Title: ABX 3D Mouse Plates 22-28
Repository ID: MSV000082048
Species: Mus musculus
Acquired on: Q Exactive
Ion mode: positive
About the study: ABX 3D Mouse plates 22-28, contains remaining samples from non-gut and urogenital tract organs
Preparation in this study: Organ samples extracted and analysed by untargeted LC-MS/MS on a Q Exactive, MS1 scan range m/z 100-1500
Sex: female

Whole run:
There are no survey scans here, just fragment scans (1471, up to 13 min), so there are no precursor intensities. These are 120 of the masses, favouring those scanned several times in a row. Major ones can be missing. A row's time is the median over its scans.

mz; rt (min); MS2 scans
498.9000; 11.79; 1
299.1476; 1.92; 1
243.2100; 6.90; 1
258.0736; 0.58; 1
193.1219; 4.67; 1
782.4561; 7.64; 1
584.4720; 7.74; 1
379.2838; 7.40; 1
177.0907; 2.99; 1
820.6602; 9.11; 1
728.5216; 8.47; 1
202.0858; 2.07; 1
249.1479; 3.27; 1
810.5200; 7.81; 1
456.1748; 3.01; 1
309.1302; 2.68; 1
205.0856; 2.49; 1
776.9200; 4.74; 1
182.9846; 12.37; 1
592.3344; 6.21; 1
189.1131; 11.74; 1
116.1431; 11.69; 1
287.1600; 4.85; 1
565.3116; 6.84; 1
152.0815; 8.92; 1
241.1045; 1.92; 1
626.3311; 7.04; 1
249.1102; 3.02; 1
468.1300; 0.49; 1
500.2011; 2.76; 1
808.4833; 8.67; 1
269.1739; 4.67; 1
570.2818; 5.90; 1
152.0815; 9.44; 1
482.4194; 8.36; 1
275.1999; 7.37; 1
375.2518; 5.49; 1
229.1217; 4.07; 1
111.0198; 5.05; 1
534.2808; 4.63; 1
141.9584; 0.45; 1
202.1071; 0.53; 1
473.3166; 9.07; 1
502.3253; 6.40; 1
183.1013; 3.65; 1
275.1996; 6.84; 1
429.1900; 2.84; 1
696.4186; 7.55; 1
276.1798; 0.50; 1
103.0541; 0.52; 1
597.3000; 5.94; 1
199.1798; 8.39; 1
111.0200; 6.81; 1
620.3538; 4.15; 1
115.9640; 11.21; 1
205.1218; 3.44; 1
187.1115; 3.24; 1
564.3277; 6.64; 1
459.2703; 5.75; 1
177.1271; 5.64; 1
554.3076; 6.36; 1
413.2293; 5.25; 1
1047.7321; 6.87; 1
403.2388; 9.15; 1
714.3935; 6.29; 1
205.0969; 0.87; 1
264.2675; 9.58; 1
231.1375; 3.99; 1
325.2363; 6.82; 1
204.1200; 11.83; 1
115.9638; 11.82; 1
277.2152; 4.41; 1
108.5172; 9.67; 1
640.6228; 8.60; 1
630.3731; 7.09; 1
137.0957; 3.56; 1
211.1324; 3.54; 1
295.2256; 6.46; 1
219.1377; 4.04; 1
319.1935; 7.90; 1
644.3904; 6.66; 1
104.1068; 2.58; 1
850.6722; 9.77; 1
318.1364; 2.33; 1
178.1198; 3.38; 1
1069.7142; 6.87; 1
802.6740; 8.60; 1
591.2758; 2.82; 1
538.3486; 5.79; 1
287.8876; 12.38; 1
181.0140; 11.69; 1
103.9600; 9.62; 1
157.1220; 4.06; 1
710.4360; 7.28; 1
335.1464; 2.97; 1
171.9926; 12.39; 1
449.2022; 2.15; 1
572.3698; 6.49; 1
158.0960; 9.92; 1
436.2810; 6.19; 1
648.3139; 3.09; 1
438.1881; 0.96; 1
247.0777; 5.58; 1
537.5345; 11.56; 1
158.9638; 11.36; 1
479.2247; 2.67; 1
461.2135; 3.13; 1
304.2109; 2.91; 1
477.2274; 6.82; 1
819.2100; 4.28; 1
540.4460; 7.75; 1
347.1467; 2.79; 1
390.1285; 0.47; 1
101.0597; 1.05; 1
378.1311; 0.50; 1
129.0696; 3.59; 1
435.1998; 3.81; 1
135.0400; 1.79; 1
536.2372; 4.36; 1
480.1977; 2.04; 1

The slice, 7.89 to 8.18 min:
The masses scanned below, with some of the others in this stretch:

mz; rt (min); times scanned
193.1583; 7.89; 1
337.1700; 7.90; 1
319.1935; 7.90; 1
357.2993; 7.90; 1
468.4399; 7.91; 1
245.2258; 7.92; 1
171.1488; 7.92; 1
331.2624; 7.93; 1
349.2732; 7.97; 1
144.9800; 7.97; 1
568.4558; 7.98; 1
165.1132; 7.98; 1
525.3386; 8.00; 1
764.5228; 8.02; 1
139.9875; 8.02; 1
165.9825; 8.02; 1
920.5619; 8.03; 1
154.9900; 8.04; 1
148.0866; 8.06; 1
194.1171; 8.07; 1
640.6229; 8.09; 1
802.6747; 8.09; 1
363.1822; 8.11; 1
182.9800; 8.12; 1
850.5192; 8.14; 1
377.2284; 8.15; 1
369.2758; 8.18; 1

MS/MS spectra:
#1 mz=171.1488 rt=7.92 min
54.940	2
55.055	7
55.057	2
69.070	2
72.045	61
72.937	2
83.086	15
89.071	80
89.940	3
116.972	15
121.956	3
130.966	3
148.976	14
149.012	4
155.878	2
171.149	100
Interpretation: [M+H]+ of C9H18N2O; best candidate, uncertain: 3-Cyclohexyl-1,1-dimethylurea, CN(C)C(=O)NC1CCCCC1.
Ranked candidates for C9H18N2O [M+H]+: 3-Cyclohexyl-1,1-dimethylurea, CN(C)C(=O)NC1CCCCC1 0.58 | other 0.42
Peaks: 55.055 C4H7+ | 72.045 C3H6NO+ (loss of C6H13N) | 83.086 C6H11+ (loss of C3H8N2O) | 89.071 C3H9N2O+ (loss of C6H10) | 171.149 C9H19N2O+ (precursor)

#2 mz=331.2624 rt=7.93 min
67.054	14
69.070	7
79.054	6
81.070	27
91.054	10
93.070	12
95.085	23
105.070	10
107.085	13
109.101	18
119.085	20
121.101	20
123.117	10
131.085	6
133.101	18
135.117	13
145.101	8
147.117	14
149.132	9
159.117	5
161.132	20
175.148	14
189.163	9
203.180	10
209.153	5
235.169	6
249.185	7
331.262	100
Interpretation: Tentatively the lipid FA 22:4;O (C22H36O3, [M+H-H2O]+).
Peaks: 67.054 C5H7+ | 69.070 C5H9+ | 79.054 C6H7+ | 81.070 C6H9+ | 91.054 C7H7+ | 93.070 C7H9+ | 95.085 C7H11+ | 105.070 C8H9+ | 107.085 C8H11+ | 109.101 C8H13+ | 119.085 C9H11+ | 121.101 C9H13+ | 123.117 C9H15+ | 131.085 C10H11+ | 133.101 C10H13+ | 135.117 C10H15+ | 145.101 C11H13+ | 147.117 C11H15+ | 149.132 C11H17+ | 159.117 C12H15+ | 161.132 C12H17+ | 175.148 C13H19+ | 189.163 C14H21+ | 203.180 C15H23+ | 209.153 C13H21O2+ | 235.169 C15H23O2+ (loss of C7H12) | 249.185 C16H25O2+ (loss of C6H10) | 331.262 C22H35O2+ (precursor)

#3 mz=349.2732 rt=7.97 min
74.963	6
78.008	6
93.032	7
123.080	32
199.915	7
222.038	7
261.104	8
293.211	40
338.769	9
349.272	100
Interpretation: Best ion formula, uncertain: C22H37O3+.
Ranked candidates for C22H36O3 [M+H]+: 1-(5-butoxy-2-hydroxyphenyl)dodecan-1-one, CCCCCCCCCCCC(=O)c1cc(OCCCC)ccc1O 0.11 | CCCC=Cc1oc(CCCCCCCCCCC(=O)O)c(C)c1C 0.05 | CC(=O)CCC1C(=O)CCC2CC3(C)C(CCC3OC(C)(C)C)CC21 0.05 | other 0.79
Peaks: 93.032 C6H5O+ | 123.080 C8H11O+ | 293.211 C18H29O3+ (loss of C4H8) | 349.272 C22H37O3+ (precursor)

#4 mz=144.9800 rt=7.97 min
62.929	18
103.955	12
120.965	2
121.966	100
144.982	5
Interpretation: Likely inorganic or metal-containing ion. This scan alone may not settle the call.

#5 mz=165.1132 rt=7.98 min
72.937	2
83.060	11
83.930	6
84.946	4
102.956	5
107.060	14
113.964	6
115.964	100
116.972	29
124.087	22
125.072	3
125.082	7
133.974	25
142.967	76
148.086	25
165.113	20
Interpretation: Best ion formula, uncertain: C8H13N4+. Much of the strong signal is not assigned to this ion.

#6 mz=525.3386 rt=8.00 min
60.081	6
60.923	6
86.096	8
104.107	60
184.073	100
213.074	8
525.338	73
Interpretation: By mass alone: 104.107 C5H14NO+, 86.096 C5H12N+, 60.081 C3H10N+. Formula: undetermined. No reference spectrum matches.

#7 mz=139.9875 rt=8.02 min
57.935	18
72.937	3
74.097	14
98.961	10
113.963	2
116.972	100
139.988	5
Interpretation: Likely inorganic or metal-containing ion. This scan alone may not settle the call.

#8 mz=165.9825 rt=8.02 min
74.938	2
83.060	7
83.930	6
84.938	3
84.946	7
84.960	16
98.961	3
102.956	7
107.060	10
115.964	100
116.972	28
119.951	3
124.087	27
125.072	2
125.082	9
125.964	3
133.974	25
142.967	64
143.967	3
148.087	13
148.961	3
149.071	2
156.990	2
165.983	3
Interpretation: Likely inorganic or metal-containing ion.

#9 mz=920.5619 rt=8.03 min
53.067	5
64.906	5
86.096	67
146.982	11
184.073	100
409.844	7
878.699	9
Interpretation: Best ion formula, uncertain: C48H84NNaO12P+. Likely class: Glycerophospholipids.
Peaks: 86.096 C5H12N+ | 146.982 C2H5NaO4P+

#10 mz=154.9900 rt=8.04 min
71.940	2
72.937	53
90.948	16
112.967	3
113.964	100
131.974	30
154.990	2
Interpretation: Likely inorganic or metal-containing ion.

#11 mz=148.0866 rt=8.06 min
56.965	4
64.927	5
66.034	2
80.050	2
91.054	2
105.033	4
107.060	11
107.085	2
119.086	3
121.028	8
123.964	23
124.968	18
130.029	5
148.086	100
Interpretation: Best ion formula, uncertain: C8H10N3+.

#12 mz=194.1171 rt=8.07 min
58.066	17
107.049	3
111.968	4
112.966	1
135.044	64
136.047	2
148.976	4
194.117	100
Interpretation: [M]+ of C11H16NO2; best candidate, uncertain: (4-carboxyphenyl)methyl-trimethylazanium, C[N+](C)(C)Cc1ccc(C(=O)O)cc1.
Ranked candidates for C11H16NO2 [M]+: (4-carboxyphenyl)methyl-trimethylazanium, C[N+](C)(C)Cc1ccc(C(=O)O)cc1 0.58 | (3-carboxyphenyl)methyl-trimethylazanium, C[N+](C)(C)Cc1cccc(C(=O)O)c1 0.06 | other 0.36
Peaks: 58.066 C3H8N+ | 107.049 C7H7O+ (loss of C4H9NO) | 135.044 C8H7O2+ (loss of C3H9N) | 194.117 C11H16NO2+ (precursor)

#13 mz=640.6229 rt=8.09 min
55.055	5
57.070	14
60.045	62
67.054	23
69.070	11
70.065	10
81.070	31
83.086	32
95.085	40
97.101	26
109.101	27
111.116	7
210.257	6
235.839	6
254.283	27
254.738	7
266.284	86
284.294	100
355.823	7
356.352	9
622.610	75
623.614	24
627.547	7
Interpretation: C40H82NO4+; most likely C40H81NO4 as [M+H]+. No structure assigned. Likely class: Sphingolipids.
Peaks: 55.055 C4H7+ | 57.070 C4H9+ | 60.045 C2H6NO+ | 67.054 C5H7+ | 69.070 C5H9+ | 70.065 C4H8N+ | 81.070 C6H9+ | 83.086 C6H11+ | 95.085 C7H11+ | 97.101 C7H13+ | 109.101 C8H13+ | 111.116 C8H15+ | 254.283 C17H36N+ | 266.284 C18H36N+ | 284.294 C18H38NO+ | 356.352 C22H46NO2+ | 622.610 C40H80NO3+ (loss of H2O)

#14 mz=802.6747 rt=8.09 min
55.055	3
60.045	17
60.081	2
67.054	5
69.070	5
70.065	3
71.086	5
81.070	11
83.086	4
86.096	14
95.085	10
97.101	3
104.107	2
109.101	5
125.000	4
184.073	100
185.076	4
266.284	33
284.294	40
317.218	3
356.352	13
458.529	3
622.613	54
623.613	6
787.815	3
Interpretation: Losses from the precursor: C6H12O6 to 622.613. By mass alone: 95.085 C7H11+, 86.096 C5H12N+, 81.070 C6H9+, 71.086 C5H11+, 69.070 C5H9+, 60.045 C2H6NO+. Formula: undetermined. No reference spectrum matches.

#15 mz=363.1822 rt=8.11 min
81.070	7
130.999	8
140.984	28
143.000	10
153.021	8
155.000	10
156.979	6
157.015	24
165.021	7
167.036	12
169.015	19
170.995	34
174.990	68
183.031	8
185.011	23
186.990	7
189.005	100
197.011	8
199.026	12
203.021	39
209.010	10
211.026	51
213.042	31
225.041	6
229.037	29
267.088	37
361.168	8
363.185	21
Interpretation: Likely metal adduct ion.

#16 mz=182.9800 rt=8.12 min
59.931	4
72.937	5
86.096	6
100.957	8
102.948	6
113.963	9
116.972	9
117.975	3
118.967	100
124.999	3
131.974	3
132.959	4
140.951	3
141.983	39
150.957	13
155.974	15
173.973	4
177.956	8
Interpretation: Likely inorganic or metal-containing ion.

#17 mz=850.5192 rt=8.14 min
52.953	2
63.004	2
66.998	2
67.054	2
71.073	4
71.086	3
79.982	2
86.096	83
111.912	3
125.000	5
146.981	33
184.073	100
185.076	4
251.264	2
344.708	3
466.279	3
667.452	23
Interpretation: Best ion formula, uncertain: C44H78NNaO11P+.
Peaks: 86.096 C5H12N+ | 146.981 C2H5NaO4P+

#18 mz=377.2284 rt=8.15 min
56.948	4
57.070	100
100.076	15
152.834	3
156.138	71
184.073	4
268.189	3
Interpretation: By mass alone: 156.138 C9H18NO+, 100.076 C5H10NO+, 57.070 C4H9+. Ranked ion formulas (unconfirmed): C17H33N2O7+, score 0.10. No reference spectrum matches.

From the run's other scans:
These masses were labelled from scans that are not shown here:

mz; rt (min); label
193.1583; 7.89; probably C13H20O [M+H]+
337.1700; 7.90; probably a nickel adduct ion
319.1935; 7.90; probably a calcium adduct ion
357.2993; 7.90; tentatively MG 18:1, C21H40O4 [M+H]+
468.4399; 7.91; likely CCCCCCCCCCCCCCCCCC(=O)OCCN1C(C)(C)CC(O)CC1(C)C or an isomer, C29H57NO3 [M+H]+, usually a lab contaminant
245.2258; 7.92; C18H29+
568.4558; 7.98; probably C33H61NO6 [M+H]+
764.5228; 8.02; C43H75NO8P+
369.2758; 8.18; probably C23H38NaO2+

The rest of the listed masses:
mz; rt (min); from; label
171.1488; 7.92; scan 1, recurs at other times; tentatively 3-Cyclohexyl-1,1-dimethylurea, C9H18N2O [M+H]+ (perhaps background, or a peak's tail)
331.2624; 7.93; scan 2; tentatively FA 22:4;O, C22H36O3 [M+H-H2O]+
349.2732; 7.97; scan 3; tentatively C22H37O3+
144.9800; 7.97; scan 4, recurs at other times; probably an inorganic or metal-containing ion (perhaps background, or a peak's tail)
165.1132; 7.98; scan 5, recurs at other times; tentatively C8H13N4+ (the spectrum may be mixed) (perhaps background, or a peak's tail)
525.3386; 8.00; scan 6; unknown
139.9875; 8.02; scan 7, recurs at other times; probably an inorganic or metal-containing ion (perhaps background, or a peak's tail)
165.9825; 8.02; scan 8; probably an inorganic or metal-containing ion
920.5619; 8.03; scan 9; tentatively C48H84NNaO12P+
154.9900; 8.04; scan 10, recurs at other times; probably an inorganic or metal-containing ion (perhaps background, or a peak's tail)
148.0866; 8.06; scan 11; tentatively C8H10N3+
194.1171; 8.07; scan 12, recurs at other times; tentatively (4-carboxyphenyl)methyl-trimethylazanium, C11H16NO2 [M]+, usually a lab contaminant (perhaps background, or a peak's tail)
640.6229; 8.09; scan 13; probably C40H81NO4 [M+H]+
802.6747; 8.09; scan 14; unknown
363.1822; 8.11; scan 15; probably a metal adduct ion
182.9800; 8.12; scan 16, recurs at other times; probably an inorganic or metal-containing ion (perhaps background, or a peak's tail)
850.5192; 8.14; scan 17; tentatively C44H78NNaO11P+
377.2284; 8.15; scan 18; unknown